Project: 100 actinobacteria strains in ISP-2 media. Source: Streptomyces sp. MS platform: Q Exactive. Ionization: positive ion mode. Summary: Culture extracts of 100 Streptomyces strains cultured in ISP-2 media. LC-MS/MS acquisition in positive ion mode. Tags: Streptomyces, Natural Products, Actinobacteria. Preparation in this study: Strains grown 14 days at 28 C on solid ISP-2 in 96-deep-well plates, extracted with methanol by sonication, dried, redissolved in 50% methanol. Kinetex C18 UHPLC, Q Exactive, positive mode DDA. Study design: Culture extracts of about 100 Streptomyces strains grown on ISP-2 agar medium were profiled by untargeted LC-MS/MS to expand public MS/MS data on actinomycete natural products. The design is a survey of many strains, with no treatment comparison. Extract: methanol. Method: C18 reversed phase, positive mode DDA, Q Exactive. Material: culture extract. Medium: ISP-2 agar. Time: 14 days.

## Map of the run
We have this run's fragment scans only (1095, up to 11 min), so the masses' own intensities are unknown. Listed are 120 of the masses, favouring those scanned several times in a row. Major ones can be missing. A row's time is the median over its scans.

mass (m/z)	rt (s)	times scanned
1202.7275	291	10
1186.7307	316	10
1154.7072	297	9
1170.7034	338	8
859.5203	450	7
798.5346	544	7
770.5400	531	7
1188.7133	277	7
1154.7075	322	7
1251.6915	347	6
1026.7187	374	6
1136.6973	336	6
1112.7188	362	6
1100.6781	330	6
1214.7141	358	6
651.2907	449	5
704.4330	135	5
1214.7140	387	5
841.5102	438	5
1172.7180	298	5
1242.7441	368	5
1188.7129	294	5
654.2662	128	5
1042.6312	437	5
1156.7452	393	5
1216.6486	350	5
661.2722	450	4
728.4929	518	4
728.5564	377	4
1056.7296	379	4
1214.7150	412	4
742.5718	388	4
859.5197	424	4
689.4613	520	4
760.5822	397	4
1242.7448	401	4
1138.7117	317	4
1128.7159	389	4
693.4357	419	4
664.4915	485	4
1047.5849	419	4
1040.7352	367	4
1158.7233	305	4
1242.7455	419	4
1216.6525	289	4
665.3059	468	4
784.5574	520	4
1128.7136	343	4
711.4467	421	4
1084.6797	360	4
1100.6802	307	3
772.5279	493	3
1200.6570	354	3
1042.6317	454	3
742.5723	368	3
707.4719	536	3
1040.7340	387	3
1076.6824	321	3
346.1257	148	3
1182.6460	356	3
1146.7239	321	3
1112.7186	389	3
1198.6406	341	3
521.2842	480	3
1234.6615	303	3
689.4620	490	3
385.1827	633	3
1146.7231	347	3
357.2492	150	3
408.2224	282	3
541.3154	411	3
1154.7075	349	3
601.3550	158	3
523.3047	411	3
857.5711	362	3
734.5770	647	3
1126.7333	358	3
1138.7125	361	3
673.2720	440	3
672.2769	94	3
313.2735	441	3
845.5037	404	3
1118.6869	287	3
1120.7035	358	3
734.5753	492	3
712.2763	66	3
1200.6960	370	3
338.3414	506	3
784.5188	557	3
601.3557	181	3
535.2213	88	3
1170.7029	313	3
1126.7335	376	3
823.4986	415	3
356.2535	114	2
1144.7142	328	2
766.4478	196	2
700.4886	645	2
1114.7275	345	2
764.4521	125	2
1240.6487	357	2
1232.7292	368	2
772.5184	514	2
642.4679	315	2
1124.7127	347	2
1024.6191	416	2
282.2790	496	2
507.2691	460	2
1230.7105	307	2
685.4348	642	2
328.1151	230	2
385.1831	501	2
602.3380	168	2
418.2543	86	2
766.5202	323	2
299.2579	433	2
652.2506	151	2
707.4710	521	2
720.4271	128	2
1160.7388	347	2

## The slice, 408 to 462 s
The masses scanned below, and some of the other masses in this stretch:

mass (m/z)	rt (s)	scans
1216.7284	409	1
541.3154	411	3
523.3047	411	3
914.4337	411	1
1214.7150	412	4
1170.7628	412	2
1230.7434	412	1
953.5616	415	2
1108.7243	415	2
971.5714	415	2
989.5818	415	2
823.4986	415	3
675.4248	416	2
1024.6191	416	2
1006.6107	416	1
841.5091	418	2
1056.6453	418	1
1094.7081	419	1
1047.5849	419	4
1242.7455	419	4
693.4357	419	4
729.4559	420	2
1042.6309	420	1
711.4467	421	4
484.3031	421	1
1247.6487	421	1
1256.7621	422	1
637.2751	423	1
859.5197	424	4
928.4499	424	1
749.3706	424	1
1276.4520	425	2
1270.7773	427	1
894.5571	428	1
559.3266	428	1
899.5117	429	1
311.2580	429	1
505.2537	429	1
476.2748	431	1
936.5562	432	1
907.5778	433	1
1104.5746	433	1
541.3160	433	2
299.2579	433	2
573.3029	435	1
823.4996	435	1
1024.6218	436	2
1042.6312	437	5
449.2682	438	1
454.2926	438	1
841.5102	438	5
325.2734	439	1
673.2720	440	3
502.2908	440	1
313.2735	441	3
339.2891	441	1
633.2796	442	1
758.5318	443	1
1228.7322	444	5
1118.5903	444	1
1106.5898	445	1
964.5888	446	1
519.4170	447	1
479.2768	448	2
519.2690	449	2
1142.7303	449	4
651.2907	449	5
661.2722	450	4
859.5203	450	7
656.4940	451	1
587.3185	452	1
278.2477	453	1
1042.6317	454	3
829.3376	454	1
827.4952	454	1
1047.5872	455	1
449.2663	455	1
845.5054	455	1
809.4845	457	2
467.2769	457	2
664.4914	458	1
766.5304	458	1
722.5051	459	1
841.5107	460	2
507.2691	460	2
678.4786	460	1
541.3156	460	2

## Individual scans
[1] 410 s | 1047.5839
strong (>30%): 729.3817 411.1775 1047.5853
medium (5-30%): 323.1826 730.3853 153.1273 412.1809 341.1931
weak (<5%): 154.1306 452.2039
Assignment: C54H88O18, seen as [M+Na]+. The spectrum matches Elaiophylin, CCC1C(C)OC(O)(C(C)C(O)C(C)C2OC(=O)C=CC=CC(C)C(C(C)C(O)C(C)C3(O)CC(OC4CC(O)C(O)C(C)O4)C(CC)C(C)O3)OC(=O)C=CC=CC2C)CC1OC1CC(O)C(O)C(C)O1 (MSI level 2).
Peaks: 323.1826: C16H28NaO5+; 341.1931: C16H30NaO6+; 411.1775: C22H28NaO6+; 1047.5853: C54H88NaO18+ precursor

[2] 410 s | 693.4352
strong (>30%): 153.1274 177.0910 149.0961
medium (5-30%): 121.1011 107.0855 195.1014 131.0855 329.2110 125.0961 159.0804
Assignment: Composition C42H61O8+; not identified further.
Peaks: 107.0855: C8H11+; 121.1011: C9H13+; 125.0961: C8H13O+; 131.0855: C10H11+; 149.0961: C10H13O+; 153.1274: C10H17O+; 159.0804: C11H11O+; 177.0910: C11H13O2+; 195.1014: C11H15O3+; 329.2110: C21H29O3+

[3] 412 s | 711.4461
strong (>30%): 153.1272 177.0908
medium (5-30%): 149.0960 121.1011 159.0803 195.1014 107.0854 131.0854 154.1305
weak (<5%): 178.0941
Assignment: [M+H-H2O]+ of C42H64O10; a weak lead is CCC(C=CC(=O)C(C)C(O)C(C)C1OC(=O)C=CC=CC(C)C(C(C)C(O)C(C)C(=O)C=CC(CC)C(C)O)OC(=O)C=CC=CC1C)C(C)O or something close to it.
Candidates for C42H64O10 [M+H-H2O]+, with the chance of each: CCC(C=CC(=O)C(C)C(O)C(C)C1OC(=O)C=CC=CC(C)C(C(C)C(O)C(C)C(=O)C=CC(CC)C(C)O)OC(=O)C=CC=CC1C)C(C)O (22%); not listed (78%)
Peaks: 107.0854: C8H11+; 121.1011: C9H13+; 131.0854: C10H11+; 149.0960: C10H13O+; 153.1272: C10H17O+; 159.0803: C11H11O+; 177.0908: C11H13O2+; 195.1014: C11H15O3+

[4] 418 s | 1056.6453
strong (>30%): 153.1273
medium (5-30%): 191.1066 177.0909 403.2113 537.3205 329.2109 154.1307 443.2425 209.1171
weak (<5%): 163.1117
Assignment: Ion C55H94NO18+, likely [M+NH4]+ of C55H90O18; structure open. Likely class: Macrolides and analogues.
Candidates for C55H90O18 [M+NH4]+, with the chance of each: 2-Methylelaiophylin, CCC1C(C)OC(O)(C(C)C(O)C(C)C2OC(=O)C=CC=CC(C)C(C(C)C(O)C(C)C3(O)CC(OC4CC(O)C(O)C(C)O4)C(CC)C(C)O3)OC(=O)C(C)=CC=CC2C)CC1OC1CC(O)C(O)C(C)O1 (11%); 11-O-Methylelaiophylin, CCC1C(C)OC(O)(C(C)C(O)C(C)C2OC(=O)C=CC=CC(C)C(C(C)C(O)C(C)C3(OC)CC(OC4CC(O)C(O)C(C)O4)C(CC)C(C)O3)OC(=O)C=CC=CC2C)CC1OC1CC(O)C(O)C(C)O1 (10%); not listed (79%)
Peaks: 153.1273: C10H17O+; 163.1117: C11H15O+; 177.0909: C11H13O2+; 191.1066: C12H15O2+; 209.1171: C12H17O3+; 329.2109: C21H29O3+; 403.2113: C23H31O6+; 443.2425: C26H35O6+

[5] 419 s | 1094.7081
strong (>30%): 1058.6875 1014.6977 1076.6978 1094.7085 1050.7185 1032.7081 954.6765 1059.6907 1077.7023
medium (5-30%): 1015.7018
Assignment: Ion C58H100N3O16+, likely [M+H]+ of C58H99N3O16; structure open.
Peaks: 954.6765: C55H92N3O10+ (loss of C3H8O6); 1014.6977: C57H96N3O12+ (loss of CH4O4); 1032.7081: C57H98N3O13+ (loss of CH2O3); 1050.7185: C57H100N3O14+ (loss of CO2); 1058.6875: C58H96N3O14+ (loss of 2 H2O); 1076.6978: C58H98N3O15+ (loss of H2O); 1094.7085: C58H100N3O16+ precursor

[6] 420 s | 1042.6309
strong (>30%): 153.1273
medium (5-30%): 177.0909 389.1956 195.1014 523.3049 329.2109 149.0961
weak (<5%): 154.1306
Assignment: Appears at about the same time as scan 1, and the two masses fit one molecule, C54H88O18, as [M+Na]+ there and [M+NH4]+ here. Putatively Elaiophylin (C54H88O18, [M+NH4]+): CCC1C(C)OC(O)(C(C)C(O)C(C)C2OC(=O)C=CC=CC(C)C(C(C)C(O)C(C)C3(O)CC(OC4CC(O)C(O)C(C)O4)C(CC)C(C)O3)OC(=O)C=CC=CC2C)CC1OC1CC(O)C(O)C(C)O1.
Peaks: 149.0961: C10H13O+; 153.1273: C10H17O+; 177.0909: C11H13O2+; 195.1014: C11H15O3+; 329.2109: C21H29O3+; 389.1956: C22H29O6+

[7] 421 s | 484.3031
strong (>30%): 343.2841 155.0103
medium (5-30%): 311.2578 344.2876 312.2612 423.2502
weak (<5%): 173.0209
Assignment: Composition C22H47NO8P+; not identified further. Likely class: Glycerophospholipids.
Peaks: 155.0103: C3H8O5P+; 173.0209: C3H10O6P+; 311.2578: C19H35O3+; 343.2841: C20H39O4+ (loss of C2H8NO4P); 423.2502: C20H40O7P+ (loss of C2H7NO)

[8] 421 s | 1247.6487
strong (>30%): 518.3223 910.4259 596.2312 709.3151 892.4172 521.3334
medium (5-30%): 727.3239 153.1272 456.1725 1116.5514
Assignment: [M+H]+ of C57H90N12O19; a weak lead is Glycinocin A, CCC(C)C1NC(=O)C(C(C)O)NC(=O)CNC(=O)C(CC(=O)O)NC(=O)CNC(=O)C(CC(=O)O)NC(=O)CNC(=O)C2CCCCN2C(=O)C(NC(=O)C(CC(=O)O)NC(=O)C=CCCCCCCCCCC(C)C)CNC(=O)C2CCCN2C1=O or something close to it.
Candidates for C57H90N12O19 [M+H]+, with the chance of each: Glycinocin A, CCC(C)C1NC(=O)C(C(C)O)NC(=O)CNC(=O)C(CC(=O)O)NC(=O)CNC(=O)C(CC(=O)O)NC(=O)CNC(=O)C2CCCCN2C(=O)C(NC(=O)C(CC(=O)O)NC(=O)C=CCCCCCCCCCC(C)C)CNC(=O)C2CCCN2C1=O (28%); not listed (72%)
Peaks: 153.1272: C10H17O+; 1116.5514: C55H76N10O15+•

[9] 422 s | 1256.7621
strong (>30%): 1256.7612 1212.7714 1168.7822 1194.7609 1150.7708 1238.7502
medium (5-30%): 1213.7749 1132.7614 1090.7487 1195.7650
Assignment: Precursor loses H2O to 1238.7502, CO2 to 1212.7714. Formula: undetermined. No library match.

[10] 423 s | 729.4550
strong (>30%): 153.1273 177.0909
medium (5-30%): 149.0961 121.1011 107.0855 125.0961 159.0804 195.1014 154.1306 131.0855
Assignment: Comes out with scan 3, and the two masses fit one molecule, C42H64O10, as [M+H-H2O]+ there and [M+H]+ here. The ion is then C42H65O10+.
Peaks: 107.0855: C8H11+; 121.1011: C9H13+; 125.0961: C8H13O+; 131.0855: C10H11+; 149.0961: C10H13O+; 153.1273: C10H17O+; 159.0804: C11H11O+; 177.0909: C11H13O2+; 195.1014: C11H15O3+

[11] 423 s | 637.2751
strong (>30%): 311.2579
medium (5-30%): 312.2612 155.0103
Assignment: Tentative composition C27H51KO12P+. Another ion of the same compound would help confirm this.
Peaks: 311.2579: C19H35O3+

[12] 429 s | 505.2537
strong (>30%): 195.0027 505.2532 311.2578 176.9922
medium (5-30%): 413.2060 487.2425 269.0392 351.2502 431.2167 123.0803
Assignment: [M+Na]+ of LPG 16:1, C22H43O9P.
Peaks: 123.0803: C8H11O+; 176.9922: C3H7NaO5P+; 195.0027: C3H9NaO6P+; 311.2578: C19H35O3+ (loss of C3H8NaO6P); 351.2502: C19H36NaO4+ (loss of C3H7O5P); 413.2060: C19H35NaO6P+ (loss of C3H8O3); 431.2167: C19H37NaO7P+ (loss of C3H6O2); 487.2425: C22H41NaO8P+ (loss of H2O); 505.2532: C22H43NaO9P+ precursor

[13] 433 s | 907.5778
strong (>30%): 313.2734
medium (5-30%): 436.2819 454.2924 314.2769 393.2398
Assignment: Composition C42H89N2O14P2+; not identified further.
Peaks: 313.2734: C19H37O3+; 393.2398: C19H38O6P+; 436.2819: C21H43NO6P+; 454.2924: C21H45NO7P+

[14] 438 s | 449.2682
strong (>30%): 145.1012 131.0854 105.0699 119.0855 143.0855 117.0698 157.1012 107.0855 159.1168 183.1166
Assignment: Tentative composition C29H37O4+.
Peaks: 105.0699: C8H9+; 107.0855: C8H11+; 117.0698: C9H9+; 119.0855: C9H11+; 131.0854: C10H11+; 143.0855: C11H11+; 145.1012: C11H13+; 157.1012: C12H13+; 159.1168: C12H15+; 183.1166: C14H15+

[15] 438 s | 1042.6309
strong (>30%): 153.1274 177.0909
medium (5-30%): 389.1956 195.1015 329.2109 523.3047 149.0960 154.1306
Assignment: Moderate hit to Elaiophylin, CC1C=CC=CC(=O)OC(C(C)C(O)C(C)C2(O)CC(OC3CC(O)C(O)C(C)O3)C(CC)C(C)O2)C(C)C=CC=CC(=O)OC1C(C)C(O)C(C)C1(O)CC(OC2CC(O)C(O)C(C)O2)C(CC)C(C)O1; C54H88O18 as [M+NH4]+. The formula is firmer than the structure.
Peaks: 149.0960: C10H13O+; 153.1274: C10H17O+; 177.0909: C11H13O2+; 195.1015: C11H15O3+; 329.2109: C21H29O3+; 389.1956: C22H29O6+

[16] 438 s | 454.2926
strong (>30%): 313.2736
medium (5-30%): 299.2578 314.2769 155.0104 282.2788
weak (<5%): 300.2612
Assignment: Lipid: LPE 16:0 (C21H44NO7P, [M+H]+).
Peaks: 155.0104: C3H8O5P+; 282.2788: C18H36NO+ (loss of C3H9O6P); 299.2578: C18H35O3+ (loss of C3H10NO4P); 313.2736: C19H37O3+ (loss of C2H8NO4P)

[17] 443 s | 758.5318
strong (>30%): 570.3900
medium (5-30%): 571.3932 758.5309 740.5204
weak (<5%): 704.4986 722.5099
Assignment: Ranked ion formulas (unconfirmed): C43H72N3O8+ 0.73. Top candidate: [M+H]+ of C43H71N3O8. If C43H72N3O8+: assigned product ions: 740.5204 C43H70N3O7+, 722.5099 C43H68N3O6+, 704.4986 C43H66N3O5+, 570.3900 C33H52N3O5+. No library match.

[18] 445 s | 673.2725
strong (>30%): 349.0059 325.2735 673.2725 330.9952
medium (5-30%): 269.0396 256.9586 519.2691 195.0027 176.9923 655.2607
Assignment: Tentative composition C26H52NaO14P2+.
Peaks: 176.9923: C3H7NaO5P+; 195.0027: C3H9NaO6P+; 256.9586: C3H8NaO8P2+; 269.0396: C6H15NaO8P+; 325.2735: C20H37O3+; 519.2691: C23H45NaO9P+ (loss of C3H7O5P); 655.2607: C26H50NaO13P2+ (loss of H2O); 673.2725: C26H52NaO14P2+ precursor

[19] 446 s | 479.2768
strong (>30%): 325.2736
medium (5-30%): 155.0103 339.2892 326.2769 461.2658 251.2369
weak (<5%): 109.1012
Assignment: A weak lead: LPG 17:1, C23H45O9P, [M+H-H2O]+.
Peaks: 109.1012: C8H13+; 155.0103: C3H8O5P+; 251.2369: C17H31O+; 325.2736: C20H37O3+ (loss of C3H7O5P); 339.2892: C21H39O3+ (loss of C2H5O5P); 461.2658: C23H42O7P+ (loss of H2O)

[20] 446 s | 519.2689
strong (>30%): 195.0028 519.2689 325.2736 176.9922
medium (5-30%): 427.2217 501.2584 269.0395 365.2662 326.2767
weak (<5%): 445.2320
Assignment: Ion C23H45NaO9P+, likely [M+Na]+ of C23H45O9P; structure open.
Peaks: 176.9922: C3H7NaO5P+; 195.0028: C3H9NaO6P+; 269.0395: C6H15NaO8P+; 325.2736: C20H37O3+ (loss of C3H8NaO6P); 365.2662: C20H38NaO4+ (loss of C3H7O5P); 427.2217: C20H37NaO6P+ (loss of C3H8O3); 445.2320: C20H39NaO7P+ (loss of C3H6O2); 501.2584: C23H43NaO8P+ (loss of H2O); 519.2689: C23H45NaO9P+ precursor

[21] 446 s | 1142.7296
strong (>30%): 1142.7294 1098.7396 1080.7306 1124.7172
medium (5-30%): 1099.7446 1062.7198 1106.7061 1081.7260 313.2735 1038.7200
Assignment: [M+H]+ of C59H103N3O18; a weak lead is Niphimycin, CNC(=N)NCCCC=CCCCC(C)CC(C)C1OC(=O)C(C)C(O)C=CC(C)C(O)CC(O)C(C)C(O)CCC(C)C(O)CC2(O)OC(CC(OC(=O)CC(=O)O)CC(O)CC(O)C(C)C(O)C=CC=CC1C)CC(O)C2O or something close to it. Likely class: Macrolides and analogues.
Candidates for C59H103N3O18 [M+H]+, with the chance of each: Niphimycin, CNC(=N)NCCCC=CCCCC(C)CC(C)C1OC(=O)C(C)C(O)C=CC(C)C(O)CC(O)C(C)C(O)CCC(C)C(O)CC2(O)OC(CC(OC(=O)CC(=O)O)CC(O)CC(O)C(C)C(O)C=CC=CC1C)CC(O)C2O (25%); Scopafungin, CC(CCCC=CCCCN(C)C(=N)N)CC(C)C1OC(=O)C(C)C(O)C=CC(C)C(O)C(C)C(O)C(C)C(O)CCCC(O)CC2(O)OC(CC(OC(=O)CC(=O)O)CC(O)CC(O)C(C)C(O)C=CC=CC1C)CC(O)C2O (21%); niphimycin C, CN=C(N)NCCCC=CCCCC(C)CC(C)C1OC(=O)C(C)C(O)C=CC(C)C(O)CC(O)C(C)C(O)CCC(C)C(O)CC2(O)OC(CC(O)CC(OC(=O)CC(=O)O)CC(O)C(C)C(O)C=CC=CC1C)CC(O)C2O (11%); not listed (43%)
Peaks: 313.2735: C19H37O3+; 1038.7200: C56H100N3O14+ (loss of C3H4O4); 1062.7198: C58H100N3O14+ (loss of CH4O4); 1080.7306: C58H102N3O15+ (loss of CH2O3); 1098.7396: C58H104N3O16+ (loss of CO2); 1106.7061: C59H100N3O16+ (loss of 2 H2O); 1124.7172: C59H102N3O17+ (loss of H2O); 1142.7294: C59H104N3O18+ precursor

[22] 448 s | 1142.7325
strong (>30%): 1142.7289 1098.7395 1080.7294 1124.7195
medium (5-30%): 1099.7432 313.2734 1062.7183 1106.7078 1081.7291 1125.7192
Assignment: [M+H]+ of C59H103N3O18; a weak lead is Niphimycin, CNC(=N)NCCCC=CCCCC(C)CC(C)C1OC(=O)C(C)C(O)C=CC(C)C(O)CC(O)C(C)C(O)CCC(C)C(O)CC2(O)OC(CC(OC(=O)CC(=O)O)CC(O)CC(O)C(C)C(O)C=CC=CC1C)CC(O)C2O or something close to it. Likely class: Macrolides and analogues.
Candidates for C59H103N3O18 [M+H]+, with the chance of each: Niphimycin, CNC(=N)NCCCC=CCCCC(C)CC(C)C1OC(=O)C(C)C(O)C=CC(C)C(O)CC(O)C(C)C(O)CCC(C)C(O)CC2(O)OC(CC(OC(=O)CC(=O)O)CC(O)CC(O)C(C)C(O)C=CC=CC1C)CC(O)C2O (25%); Scopafungin, CC(CCCC=CCCCN(C)C(=N)N)CC(C)C1OC(=O)C(C)C(O)C=CC(C)C(O)C(C)C(O)C(C)C(O)CCCC(O)CC2(O)OC(CC(OC(=O)CC(=O)O)CC(O)CC(O)C(C)C(O)C=CC=CC1C)CC(O)C2O (21%); niphimycin C, CN=C(N)NCCCC=CCCCC(C)CC(C)C1OC(=O)C(C)C(O)C=CC(C)C(O)CC(O)C(C)C(O)CCC(C)C(O)CC2(O)OC(CC(O)CC(OC(=O)CC(=O)O)CC(O)C(C)C(O)C=CC=CC1C)CC(O)C2O (11%); not listed (43%)
Peaks: 313.2734: C19H37O3+; 1062.7183: C58H100N3O14+ (loss of CH4O4); 1080.7294: C58H102N3O15+ (loss of CH2O3); 1098.7395: C58H104N3O16+ (loss of CO2); 1106.7078: C59H100N3O16+ (loss of 2 H2O); 1124.7195: C59H102N3O17+ (loss of H2O); 1142.7289: C59H104N3O18+ precursor

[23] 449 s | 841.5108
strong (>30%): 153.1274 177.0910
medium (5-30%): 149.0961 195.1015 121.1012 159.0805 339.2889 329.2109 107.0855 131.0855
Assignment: Tentative composition C48H73O12+.
Candidates for C48H76O14 [M+H-2H2O]+, with the chance of each: CCC(C=CC(=O)C(C)C(O)C(C)C1OC(=O)C=CC=CC(C)C(C(C)C(O)C(C)C2(O)CC(OC3CC(O)C(O)C(C)O3)C(CC)C(C)O2)OC(=O)C=CC=CC1C)C(C)O (32%); not listed (68%)
Peaks: 107.0855: C8H11+; 121.1012: C9H13+; 131.0855: C10H11+; 149.0961: C10H13O+; 153.1274: C10H17O+; 159.0805: C11H11O+; 177.0910: C11H13O2+; 195.1015: C11H15O3+; 329.2109: C21H29O3+; 339.2889: C21H39O3+

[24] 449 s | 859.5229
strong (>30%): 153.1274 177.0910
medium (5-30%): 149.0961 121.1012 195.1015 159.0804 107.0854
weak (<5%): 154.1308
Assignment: [M+H-H2O]+ of C48H76O14; a weak lead is CCC(C=CC(=O)C(C)C(O)C(C)C1OC(=O)C=CC=CC(C)C(C(C)C(O)C(C)C2(O)CC(OC3CC(O)C(O)C(C)O3)C(CC)C(C)O2)OC(=O)C=CC=CC1C)C(C)O or something close to it.
Candidates, with the chance of each: CCC(C=CC(=O)C(C)C(O)C(C)C1OC(=O)C=CC=CC(C)C(C(C)C(O)C(C)C2(O)CC(OC3CC(O)C(O)C(C)O3)C(CC)C(C)O2)OC(=O)C=CC=CC1C)C(C)O as [M+H-H2O]+ (30%); CCC1C(O)CC(O)(C(C)C(O)C(C)C2OC(=O)C=CC=CC(C)C(C(C)C(O)C(C)C3(O)CC(OC4CC(O)C(O)C(C)O4)C(CC)C(C)O3)OC(=O)C=CC=CC2C)OC1C as [M+H-2H2O]+ (20%); CCC1C(C)OC(O)(C(C)C(O)C(C)C2OC(=O)C=CC=CC(C)C(C(C)C(O)C(C)C3(O)CC(OC)C(C)C(C)O3)OC(=O)C=CC=CC2C)CC1OC1CC(O)C(O)C(C)O1 as [M+H-2H2O]+ (5%); not listed (45%)
Peaks: 107.0854: C8H11+; 121.1012: C9H13+; 149.0961: C10H13O+; 153.1274: C10H17O+; 159.0804: C11H11O+; 177.0910: C11H13O2+; 195.1015: C11H15O3+

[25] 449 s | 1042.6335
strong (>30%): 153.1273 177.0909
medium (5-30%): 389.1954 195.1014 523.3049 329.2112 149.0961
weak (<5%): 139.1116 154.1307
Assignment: Tentative: Elaiophylin (C54H88O18, [M+NH4]+), CCC1C(C)OC(O)(C(C)C(O)C(C)C2OC(=O)C=CC=CC(C)C(C(C)C(O)C(C)C3(O)CC(OC4CC(O)C(O)C(C)O4)C(CC)C(C)O3)OC(=O)C=CC=CC2C)CC1OC1CC(O)C(O)C(C)O1, or a close isomer.
Peaks: 149.0961: C10H13O+; 153.1273: C10H17O+; 177.0909: C11H13O2+; 195.1014: C11H15O3+; 329.2112: C21H29O3+; 389.1954: C22H29O6+

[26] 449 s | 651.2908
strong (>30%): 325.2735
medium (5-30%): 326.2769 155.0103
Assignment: Tentative composition C26H53O14P2+.
Candidates for C26H52O14P2 [M+H]+, with the chance of each: CCCCCCCC=CCCCCCCCC(=O)OCC(O)COP(=O)(O)OCC(O)COP(=O)(O)OCC(O)CO (in silico) (15%); not listed (85%)
Peaks: 155.0103: C3H8O5P+; 325.2735: C20H37O3+

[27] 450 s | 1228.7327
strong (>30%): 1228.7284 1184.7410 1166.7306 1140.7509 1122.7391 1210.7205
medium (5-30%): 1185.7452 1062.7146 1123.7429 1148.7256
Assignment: Ion C62H106N3O21+, likely [M+H]+ of C62H105N3O21; structure open.
Candidates for C62H105N3O21 [M+H]+, with the chance of each: 19-O-malonylniphimycin, CNC(=N)NCCCC=CCCCC(C)CC(C)C1OC(=O)C(C)C(O)C=CC(C)C(O)CC(O)C(C)C(O)CCC(C)C(O)CC2(O)OC(CC(OC(=O)CC(=O)O)CC(O)CC(O)C(C)C(O)C=CC=CC1C)CC(OC(=O)CC(=O)O)C2O (16%); Niphimycin D, CN=C(N)NCCCC=CCCCC(C)CC(C)C1OC(=O)C(C)C(O)C=CC(C)C(O)CC(O)C(C)C(O)CCC(C)C(O)CC2(O)OC(CC(O)CC(OC(=O)CC(=O)O)CC(O)C(C)C(O)C=CC=CC1C)CC(OC(=O)CC(=O)O)C2O (9%); Niphimycin E, CNC(=N)NCCCC=CCCCC(C)CC(C)C1OC(=O)C(C)C(O)C=CC(C)C(O)CC(O)C(C)C(O)CCC(C)C(OC(=O)CC(=O)O)CC2(O)OC(CC(OC(=O)CC(=O)O)CC(O)CC(O)C(C)C(O)C=CC=CC1C)CC(O)C2O (4%); CNC(=N)NCCCC=CCCCC(C)CC(C)C1OC(=O)C(C)C(O)C=CC(C)C(O)CC(O)C(C)C(O)CCC(C)C(O)CC2(O)OC(CC(OC(=O)CC(=O)O)CC(O)CC(O)C(C)C(O)C=CC=CC1C)CC(O)C2OC(=O)CC(=O)O (3%); not listed (68%)
Peaks: 1122.7391: C60H104N3O16+ (loss of C2H2O5); 1140.7509: C60H106N3O17+ (loss of C2O4); 1166.7306: C61H104N3O18+ (loss of CH2O3); 1184.7410: C61H106N3O19+ (loss of CO2); 1210.7205: C62H104N3O20+ (loss of H2O); 1228.7284: C62H106N3O21+ precursor

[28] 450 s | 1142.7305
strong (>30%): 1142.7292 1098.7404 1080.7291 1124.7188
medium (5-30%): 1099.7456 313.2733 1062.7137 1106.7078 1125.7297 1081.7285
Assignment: [M+H]+ of C59H103N3O18; a weak lead is Niphimycin, CNC(=N)NCCCC=CCCCC(C)CC(C)C1OC(=O)C(C)C(O)C=CC(C)C(O)CC(O)C(C)C(O)CCC(C)C(O)CC2(O)OC(CC(OC(=O)CC(=O)O)CC(O)CC(O)C(C)C(O)C=CC=CC1C)CC(O)C2O or something close to it. Likely class: Macrolides and analogues.
Candidates for C59H103N3O18 [M+H]+, with the chance of each: Niphimycin, CNC(=N)NCCCC=CCCCC(C)CC(C)C1OC(=O)C(C)C(O)C=CC(C)C(O)CC(O)C(C)C(O)CCC(C)C(O)CC2(O)OC(CC(OC(=O)CC(=O)O)CC(O)CC(O)C(C)C(O)C=CC=CC1C)CC(O)C2O (25%); Scopafungin, CC(CCCC=CCCCN(C)C(=N)N)CC(C)C1OC(=O)C(C)C(O)C=CC(C)C(O)C(C)C(O)C(C)C(O)CCCC(O)CC2(O)OC(CC(OC(=O)CC(=O)O)CC(O)CC(O)C(C)C(O)C=CC=CC1C)CC(O)C2O (21%); niphimycin C, CN=C(N)NCCCC=CCCCC(C)CC(C)C1OC(=O)C(C)C(O)C=CC(C)C(O)CC(O)C(C)C(O)CCC(C)C(O)CC2(O)OC(CC(O)CC(OC(=O)CC(=O)O)CC(O)C(C)C(O)C=CC=CC1C)CC(O)C2O (11%); not listed (43%)
Peaks: 313.2733: C19H37O3+; 1062.7137: C55H102N2O17+•; 1080.7291: C58H102N3O15+ (loss of CH2O3); 1098.7404: C58H104N3O16+ (loss of CO2); 1106.7078: C59H100N3O16+ (loss of 2 H2O); 1124.7188: C59H102N3O17+ (loss of H2O); 1125.7297: C59H103N3O17+•; 1142.7292: C59H104N3O18+ precursor

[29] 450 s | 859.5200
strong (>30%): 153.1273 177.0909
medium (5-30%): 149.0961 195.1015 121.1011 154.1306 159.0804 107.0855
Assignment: [M+H-H2O]+ of C48H76O14; a weak lead is CCC(C=CC(=O)C(C)C(O)C(C)C1OC(=O)C=CC=CC(C)C(C(C)C(O)C(C)C2(O)CC(OC3CC(O)C(O)C(C)O3)C(CC)C(C)O2)OC(=O)C=CC=CC1C)C(C)O or something close to it.
Candidates, with the chance of each: CCC(C=CC(=O)C(C)C(O)C(C)C1OC(=O)C=CC=CC(C)C(C(C)C(O)C(C)C2(O)CC(OC3CC(O)C(O)C(C)O3)C(CC)C(C)O2)OC(=O)C=CC=CC1C)C(C)O as [M+H-H2O]+ (30%); CCC1C(O)CC(O)(C(C)C(O)C(C)C2OC(=O)C=CC=CC(C)C(C(C)C(O)C(C)C3(O)CC(OC4CC(O)C(O)C(C)O4)C(CC)C(C)O3)OC(=O)C=CC=CC2C)OC1C as [M+H-2H2O]+ (20%); CCC1C(C)OC(O)(C(C)C(O)C(C)C2OC(=O)C=CC=CC(C)C(C(C)C(O)C(C)C3(O)CC(OC)C(C)C(C)O3)OC(=O)C=CC=CC2C)CC1OC1CC(O)C(O)C(C)O1 as [M+H-2H2O]+ (5%); not listed (45%)
Peaks: 107.0855: C8H11+; 121.1011: C9H13+; 149.0961: C10H13O+; 153.1273: C10H17O+; 159.0804: C11H11O+; 177.0909: C11H13O2+; 195.1015: C11H15O3+

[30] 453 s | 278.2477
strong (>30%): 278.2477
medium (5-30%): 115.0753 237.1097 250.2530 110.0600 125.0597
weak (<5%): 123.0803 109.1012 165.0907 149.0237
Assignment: Precursor loses CO to 250.2530. Low-mass fragments fit 123.0803 C8H11O+, 110.0600 C6H8NO+, 109.1012 C8H13+. Formula: undetermined. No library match.

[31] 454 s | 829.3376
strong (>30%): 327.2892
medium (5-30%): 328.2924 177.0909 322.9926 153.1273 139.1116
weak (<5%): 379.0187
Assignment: Low-mass fragments fit 153.1273 C10H17O+, 139.1116 C9H15O+. Formula: undetermined. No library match.

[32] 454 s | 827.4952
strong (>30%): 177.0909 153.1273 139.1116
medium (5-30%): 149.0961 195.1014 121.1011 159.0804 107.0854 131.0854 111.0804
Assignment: Tentative composition C47H71O12+. Another ion of the same compound would help confirm this.
Peaks: 107.0854: C8H11+; 111.0804: C7H11O+; 121.1011: C9H13+; 131.0854: C10H11+; 139.1116: C9H15O+; 149.0961: C10H13O+; 153.1273: C10H17O+; 159.0804: C11H11O+; 177.0909: C11H13O2+; 195.1014: C11H15O3+

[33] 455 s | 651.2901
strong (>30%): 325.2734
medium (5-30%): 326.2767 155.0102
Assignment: Tentative composition C26H53O14P2+.
Candidates for C26H52O14P2 [M+H]+, with the chance of each: CCCCCCCC=CCCCCCCCC(=O)OCC(O)COP(=O)(O)OCC(O)COP(=O)(O)OCC(O)CO (in silico) (15%); not listed (85%)
Peaks: 155.0102: C3H8O5P+; 325.2734: C20H37O3+

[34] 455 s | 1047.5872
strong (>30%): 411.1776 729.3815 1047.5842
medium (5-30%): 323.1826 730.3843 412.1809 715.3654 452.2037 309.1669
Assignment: Appears at about the same time as scan 25, and the two masses fit one molecule, C54H88O18, as [M+NH4]+ there and [M+Na]+ here. Tentative: Elaiophylin (C54H88O18, [M+Na]+), CCC1C(C)OC(O)(C(C)C(O)C(C)C2OC(=O)C=CC=CC(C)C(C(C)C(O)C(C)C3(O)CC(OC4CC(O)C(O)C(C)O4)C(CC)C(C)O3)OC(=O)C=CC=CC2C)CC1OC1CC(O)C(O)C(C)O1, or a close isomer.
Peaks: 323.1826: C16H28NaO5+; 411.1776: C22H28NaO6+; 1047.5842: C54H88NaO18+ precursor

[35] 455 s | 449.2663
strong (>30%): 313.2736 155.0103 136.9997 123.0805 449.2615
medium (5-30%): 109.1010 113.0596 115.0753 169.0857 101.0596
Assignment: A weak lead: LPG 16:0, C22H45O9P, [M+H-2H2O]+. Another ion of the same compound would help confirm this.
Peaks: 101.0596: C5H9O2+; 109.1010: C8H13+; 113.0596: C6H9O2+; 115.0753: C6H11O2+; 123.0805: C8H11O+; 136.9997: C3H6O4P+; 155.0103: C3H8O5P+; 169.0857: C9H13O3+; 313.2736: C19H37O3+ (loss of C3H5O4P); 449.2615: C22H42O7P+ precursor

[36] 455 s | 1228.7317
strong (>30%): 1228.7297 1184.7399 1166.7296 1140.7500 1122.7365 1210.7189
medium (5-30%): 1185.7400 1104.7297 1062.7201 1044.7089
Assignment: Ion C62H106N3O21+, likely [M+H]+ of C62H105N3O21; structure open.
Candidates for C62H105N3O21 [M+H]+, with the chance of each: 19-O-malonylniphimycin, CNC(=N)NCCCC=CCCCC(C)CC(C)C1OC(=O)C(C)C(O)C=CC(C)C(O)CC(O)C(C)C(O)CCC(C)C(O)CC2(O)OC(CC(OC(=O)CC(=O)O)CC(O)CC(O)C(C)C(O)C=CC=CC1C)CC(OC(=O)CC(=O)O)C2O (16%); Niphimycin D, CN=C(N)NCCCC=CCCCC(C)CC(C)C1OC(=O)C(C)C(O)C=CC(C)C(O)CC(O)C(C)C(O)CCC(C)C(O)CC2(O)OC(CC(O)CC(OC(=O)CC(=O)O)CC(O)C(C)C(O)C=CC=CC1C)CC(OC(=O)CC(=O)O)C2O (9%); Niphimycin E, CNC(=N)NCCCC=CCCCC(C)CC(C)C1OC(=O)C(C)C(O)C=CC(C)C(O)CC(O)C(C)C(O)CCC(C)C(OC(=O)CC(=O)O)CC2(O)OC(CC(OC(=O)CC(=O)O)CC(O)CC(O)C(C)C(O)C=CC=CC1C)CC(O)C2O (4%); CNC(=N)NCCCC=CCCCC(C)CC(C)C1OC(=O)C(C)C(O)C=CC(C)C(O)CC(O)C(C)C(O)CCC(C)C(O)CC2(O)OC(CC(OC(=O)CC(=O)O)CC(O)CC(O)C(C)C(O)C=CC=CC1C)CC(O)C2OC(=O)CC(=O)O (3%); not listed (68%)
Peaks: 1044.7089: C58H98N3O13+ (loss of C4H8O8); 1062.7201: C58H100N3O14+ (loss of C4H6O7); 1104.7297: C60H102N3O15+ (loss of C2H4O6); 1140.7500: C60H106N3O17+ (loss of C2O4); 1166.7296: C61H104N3O18+ (loss of CH2O3); 1184.7399: C61H106N3O19+ (loss of CO2); 1210.7189: C62H104N3O20+ (loss of H2O); 1228.7297: C62H106N3O21+ precursor

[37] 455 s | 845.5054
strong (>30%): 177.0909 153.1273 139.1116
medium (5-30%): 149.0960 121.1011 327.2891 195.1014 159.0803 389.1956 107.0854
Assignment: Tentative composition C47H73O13+.
Peaks: 107.0854: C8H11+; 121.1011: C9H13+; 139.1116: C9H15O+; 149.0960: C10H13O+; 153.1273: C10H17O+; 159.0803: C11H11O+; 177.0909: C11H13O2+; 195.1014: C11H15O3+; 327.2891: C20H39O3+; 389.1956: C22H29O6+

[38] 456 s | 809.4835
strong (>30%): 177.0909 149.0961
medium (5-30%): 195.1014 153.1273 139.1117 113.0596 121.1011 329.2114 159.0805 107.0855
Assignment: Low-mass fragments fit 153.1273 C10H17O+, 149.0961 C10H13O+, 139.1117 C9H15O+, 121.1011 C9H13+, 113.0596 C6H9O2+, 107.0855 C8H11+. Formula: undetermined. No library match.

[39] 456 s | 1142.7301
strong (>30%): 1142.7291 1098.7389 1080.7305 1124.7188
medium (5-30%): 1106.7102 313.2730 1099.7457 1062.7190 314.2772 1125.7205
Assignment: [M+H]+ of C59H103N3O18; a weak lead is Niphimycin, CNC(=N)NCCCC=CCCCC(C)CC(C)C1OC(=O)C(C)C(O)C=CC(C)C(O)CC(O)C(C)C(O)CCC(C)C(O)CC2(O)OC(CC(OC(=O)CC(=O)O)CC(O)CC(O)C(C)C(O)C=CC=CC1C)CC(O)C2O or something close to it.
Candidates for C59H103N3O18 [M+H]+, with the chance of each: Niphimycin, CNC(=N)NCCCC=CCCCC(C)CC(C)C1OC(=O)C(C)C(O)C=CC(C)C(O)CC(O)C(C)C(O)CCC(C)C(O)CC2(O)OC(CC(OC(=O)CC(=O)O)CC(O)CC(O)C(C)C(O)C=CC=CC1C)CC(O)C2O (25%); Scopafungin, CC(CCCC=CCCCN(C)C(=N)N)CC(C)C1OC(=O)C(C)C(O)C=CC(C)C(O)C(C)C(O)C(C)C(O)CCCC(O)CC2(O)OC(CC(OC(=O)CC(=O)O)CC(O)CC(O)C(C)C(O)C=CC=CC1C)CC(O)C2O (21%); niphimycin C, CN=C(N)NCCCC=CCCCC(C)CC(C)C1OC(=O)C(C)C(O)C=CC(C)C(O)CC(O)C(C)C(O)CCC(C)C(O)CC2(O)OC(CC(O)CC(OC(=O)CC(=O)O)CC(O)C(C)C(O)C=CC=CC1C)CC(O)C2O (11%); not listed (43%)
Peaks: 313.2730: C19H37O3+; 1062.7190: C58H100N3O14+ (loss of CH4O4); 1080.7305: C58H102N3O15+ (loss of CH2O3); 1098.7389: C58H104N3O16+ (loss of CO2); 1106.7102: C59H100N3O16+ (loss of 2 H2O); 1124.7188: C59H102N3O17+ (loss of H2O); 1142.7291: C59H104N3O18+ precursor

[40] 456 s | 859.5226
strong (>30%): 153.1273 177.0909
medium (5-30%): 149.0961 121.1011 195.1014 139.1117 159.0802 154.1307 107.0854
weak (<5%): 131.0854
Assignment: [M+H-H2O]+ of C48H76O14; a weak lead is CCC(C=CC(=O)C(C)C(O)C(C)C1OC(=O)C=CC=CC(C)C(C(C)C(O)C(C)C2(O)CC(OC3CC(O)C(O)C(C)O3)C(CC)C(C)O2)OC(=O)C=CC=CC1C)C(C)O or something close to it.
Candidates, with the chance of each: CCC(C=CC(=O)C(C)C(O)C(C)C1OC(=O)C=CC=CC(C)C(C(C)C(O)C(C)C2(O)CC(OC3CC(O)C(O)C(C)O3)C(CC)C(C)O2)OC(=O)C=CC=CC1C)C(C)O as [M+H-H2O]+ (30%); CCC1C(O)CC(O)(C(C)C(O)C(C)C2OC(=O)C=CC=CC(C)C(C(C)C(O)C(C)C3(O)CC(OC4CC(O)C(O)C(C)O4)C(CC)C(C)O3)OC(=O)C=CC=CC2C)OC1C as [M+H-2H2O]+ (20%); CCC1C(C)OC(O)(C(C)C(O)C(C)C2OC(=O)C=CC=CC(C)C(C(C)C(O)C(C)C3(O)CC(OC)C(C)C(C)O3)OC(=O)C=CC=CC2C)CC1OC1CC(O)C(O)C(C)O1 as [M+H-2H2O]+ (5%); not listed (45%)
Peaks: 107.0854: C8H11+; 121.1011: C9H13+; 131.0854: C10H11+; 139.1117: C9H15O+; 149.0961: C10H13O+; 153.1273: C10H17O+; 159.0802: C11H11O+; 177.0909: C11H13O2+; 195.1014: C11H15O3+

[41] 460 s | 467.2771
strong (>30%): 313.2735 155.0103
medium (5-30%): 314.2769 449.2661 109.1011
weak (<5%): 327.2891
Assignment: Comes out with scan 35, and the two masses fit one molecule, C22H45O9P, as [M+H-2H2O]+ there and [M+H-H2O]+ here. Likely the lipid LPG 16:0 (C22H45O9P, [M+H-H2O]+).
Peaks: 109.1011: C8H13+; 155.0103: C3H8O5P+; 313.2735: C19H37O3+ (loss of C3H7O5P); 327.2891: C20H39O3+ (loss of C2H5O5P); 449.2661: C22H42O7P+ (loss of H2O)

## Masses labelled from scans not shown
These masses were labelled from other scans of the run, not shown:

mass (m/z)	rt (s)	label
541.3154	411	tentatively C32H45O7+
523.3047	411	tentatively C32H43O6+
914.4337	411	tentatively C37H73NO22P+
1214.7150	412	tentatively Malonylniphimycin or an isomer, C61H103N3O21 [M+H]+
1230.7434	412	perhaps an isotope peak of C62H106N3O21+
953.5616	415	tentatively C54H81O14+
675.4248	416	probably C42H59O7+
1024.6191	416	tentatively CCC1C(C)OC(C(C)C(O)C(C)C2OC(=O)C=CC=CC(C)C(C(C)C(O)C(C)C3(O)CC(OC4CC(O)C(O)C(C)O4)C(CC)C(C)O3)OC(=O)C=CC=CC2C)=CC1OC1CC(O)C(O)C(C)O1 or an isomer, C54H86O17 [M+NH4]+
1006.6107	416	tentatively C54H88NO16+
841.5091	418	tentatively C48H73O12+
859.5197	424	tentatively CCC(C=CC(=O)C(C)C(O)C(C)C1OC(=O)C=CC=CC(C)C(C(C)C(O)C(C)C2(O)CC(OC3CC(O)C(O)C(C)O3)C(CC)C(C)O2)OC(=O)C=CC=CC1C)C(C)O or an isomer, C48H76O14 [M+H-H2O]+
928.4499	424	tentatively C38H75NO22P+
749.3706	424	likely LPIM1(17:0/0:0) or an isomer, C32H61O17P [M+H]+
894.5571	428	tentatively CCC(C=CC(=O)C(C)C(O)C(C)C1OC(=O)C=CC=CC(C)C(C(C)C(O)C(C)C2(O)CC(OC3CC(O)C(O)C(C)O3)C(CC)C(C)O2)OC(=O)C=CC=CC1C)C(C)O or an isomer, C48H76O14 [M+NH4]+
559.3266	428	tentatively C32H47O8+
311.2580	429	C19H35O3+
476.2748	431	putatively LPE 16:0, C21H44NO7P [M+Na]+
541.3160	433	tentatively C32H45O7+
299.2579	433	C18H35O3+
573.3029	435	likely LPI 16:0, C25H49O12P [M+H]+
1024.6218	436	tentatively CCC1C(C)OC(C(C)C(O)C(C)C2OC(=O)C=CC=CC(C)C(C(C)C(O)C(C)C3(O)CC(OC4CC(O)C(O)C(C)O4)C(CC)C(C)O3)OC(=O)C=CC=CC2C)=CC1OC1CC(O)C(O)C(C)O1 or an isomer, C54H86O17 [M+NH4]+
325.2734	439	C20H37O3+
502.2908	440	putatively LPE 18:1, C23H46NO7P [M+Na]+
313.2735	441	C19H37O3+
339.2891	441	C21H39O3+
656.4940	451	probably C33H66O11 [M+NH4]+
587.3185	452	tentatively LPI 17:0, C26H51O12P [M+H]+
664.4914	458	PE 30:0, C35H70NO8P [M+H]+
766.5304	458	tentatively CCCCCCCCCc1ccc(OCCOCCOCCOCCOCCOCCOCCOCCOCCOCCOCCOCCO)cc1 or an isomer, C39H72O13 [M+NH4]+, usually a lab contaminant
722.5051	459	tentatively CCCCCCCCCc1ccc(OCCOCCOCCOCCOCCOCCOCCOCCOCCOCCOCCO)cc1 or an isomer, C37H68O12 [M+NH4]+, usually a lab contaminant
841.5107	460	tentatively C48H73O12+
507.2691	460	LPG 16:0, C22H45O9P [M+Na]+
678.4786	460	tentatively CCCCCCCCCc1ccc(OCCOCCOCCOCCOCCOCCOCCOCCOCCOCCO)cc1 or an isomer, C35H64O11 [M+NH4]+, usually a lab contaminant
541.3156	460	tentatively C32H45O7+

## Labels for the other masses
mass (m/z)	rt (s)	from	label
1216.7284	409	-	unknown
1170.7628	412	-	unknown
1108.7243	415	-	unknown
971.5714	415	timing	probably [M+H-2H2O]+ of the molecule that gives 1024.6191 (C54H86O17)
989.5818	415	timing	probably [M+H-2H2O]+ of the molecule that gives 1042.6309 (putatively Elaiophylin)
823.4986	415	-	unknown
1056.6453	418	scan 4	probably C55H90O18 [M+NH4]+
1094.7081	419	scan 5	probably C58H99N3O16 [M+H]+
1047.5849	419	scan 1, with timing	probably [M+Na]+ of the molecule that gives 1042.6309 (putatively Elaiophylin)
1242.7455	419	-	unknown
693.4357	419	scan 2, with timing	probably [M+H-2H2O]+ of the molecule that gives 711.4467 (C42H64O10)
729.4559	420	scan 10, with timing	probably [M+H]+ of the molecule that gives 711.4467 (C42H64O10)
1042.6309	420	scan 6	putatively Elaiophylin, C54H88O18 [M+NH4]+
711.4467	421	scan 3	tentatively CCC(C=CC(=O)C(C)C(O)C(C)C1OC(=O)C=CC=CC(C)C(C(C)C(O)C(C)C(=O)C=CC(CC)C(C)O)OC(=O)C=CC=CC1C)C(C)O or an isomer, C42H64O10 [M+H-H2O]+
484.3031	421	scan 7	C22H47NO8P+
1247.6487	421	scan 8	tentatively Glycinocin A or an isomer, C57H90N12O19 [M+H]+
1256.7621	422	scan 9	unknown
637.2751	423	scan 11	tentatively C27H51KO12P+
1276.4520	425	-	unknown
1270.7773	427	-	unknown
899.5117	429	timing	probably [M+Na]+ of the molecule that gives 894.5571 (C48H76O14)
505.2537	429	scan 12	LPG 16:1, C22H43O9P [M+Na]+
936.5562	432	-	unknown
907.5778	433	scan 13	C42H89N2O14P2+
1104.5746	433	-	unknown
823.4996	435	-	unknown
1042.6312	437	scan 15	tentatively Elaiophylin or an isomer, C54H88O18 [M+NH4]+
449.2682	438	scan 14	tentatively C29H37O4+
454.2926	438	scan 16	LPE 16:0, C21H44NO7P [M+H]+
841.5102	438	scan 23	tentatively C48H73O12+
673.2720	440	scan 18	tentatively C26H52NaO14P2+
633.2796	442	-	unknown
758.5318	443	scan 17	unknown
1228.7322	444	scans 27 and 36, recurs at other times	probably C62H105N3O21 [M+H]+ (perhaps background, or a peak's tail)
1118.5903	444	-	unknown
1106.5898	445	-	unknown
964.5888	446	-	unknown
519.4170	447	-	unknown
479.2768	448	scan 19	tentatively LPG 17:1, C23H45O9P [M+H-H2O]+
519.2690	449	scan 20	probably C23H45O9P [M+Na]+
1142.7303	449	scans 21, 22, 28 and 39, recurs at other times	tentatively Niphimycin or an isomer, C59H103N3O18 [M+H]+ (perhaps background, or a peak's tail)
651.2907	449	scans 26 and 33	tentatively C26H53O14P2+
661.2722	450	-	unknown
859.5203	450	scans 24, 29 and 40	tentatively CCC(C=CC(=O)C(C)C(O)C(C)C1OC(=O)C=CC=CC(C)C(C(C)C(O)C(C)C2(O)CC(OC3CC(O)C(O)C(C)O3)C(CC)C(C)O2)OC(=O)C=CC=CC1C)C(C)O or an isomer, C48H76O14 [M+H-H2O]+
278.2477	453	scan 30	unknown
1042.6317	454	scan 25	tentatively Elaiophylin or an isomer, C54H88O18 [M+NH4]+
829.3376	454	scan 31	unknown
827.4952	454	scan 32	tentatively C47H71O12+
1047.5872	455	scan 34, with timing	probably [M+Na]+ of the molecule that gives 1042.6317 (tentatively Elaiophylin or an isomer)
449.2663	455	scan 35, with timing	probably [M+H-2H2O]+ of the molecule that gives 467.2769 (likely LPG 16:0)
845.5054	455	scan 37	tentatively C47H73O13+
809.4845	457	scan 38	unknown
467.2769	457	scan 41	likely LPG 16:0, C22H45O9P [M+H-H2O]+

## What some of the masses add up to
- At 416 s, 2 masses probably come from one molecule, tentatively CCC1C(C)OC(C(C)C(O)C(C)C2OC(=O)C=CC=CC(C)C(C(C)C(O)C(C)C3(O)CC(OC4CC(O)C(O)C(C)O4)C(CC)C(C)O3)OC(=O)C=CC=CC2C)=CC1OC1CC(O)C(O)C(C)O1 or an isomer (C54H86O17): 1024.6191 [M+NH4]+ and 971.5714 [M+H-2H2O]+.
- At 420 s, 3 masses probably come from one molecule, putatively Elaiophylin (C54H88O18): 1042.6309 [M+NH4]+, 1047.5849 [M+Na]+ and 989.5818 [M+H-2H2O]+.
- At 421 s, 3 masses probably come from one molecule, tentatively CCC(C=CC(=O)C(C)C(O)C(C)C1OC(=O)C=CC=CC(C)C(C(C)C(O)C(C)C(=O)C=CC(CC)C(C)O)OC(=O)C=CC=CC1C)C(C)O or an isomer (C42H64O10): 711.4467 [M+H-H2O]+, 729.4559 [M+H]+ and 693.4357 [M+H-2H2O]+.
- At 428 s, 2 masses probably come from one molecule, tentatively CCC(C=CC(=O)C(C)C(O)C(C)C1OC(=O)C=CC=CC(C)C(C(C)C(O)C(C)C2(O)CC(OC3CC(O)C(O)C(C)O3)C(CC)C(C)O2)OC(=O)C=CC=CC1C)C(C)O or an isomer (C48H76O14): 894.5571 [M+NH4]+ and 899.5117 [M+Na]+.
- At 454 s, 2 masses probably come from one molecule, tentatively Elaiophylin or an isomer (C54H88O18): 1042.6317 [M+NH4]+ and 1047.5872 [M+Na]+.
- At 457 s, 2 masses probably come from one molecule, likely LPG 16:0 (C22H45O9P): 467.2769 [M+H-H2O]+ and 449.2663 [M+H-2H2O]+.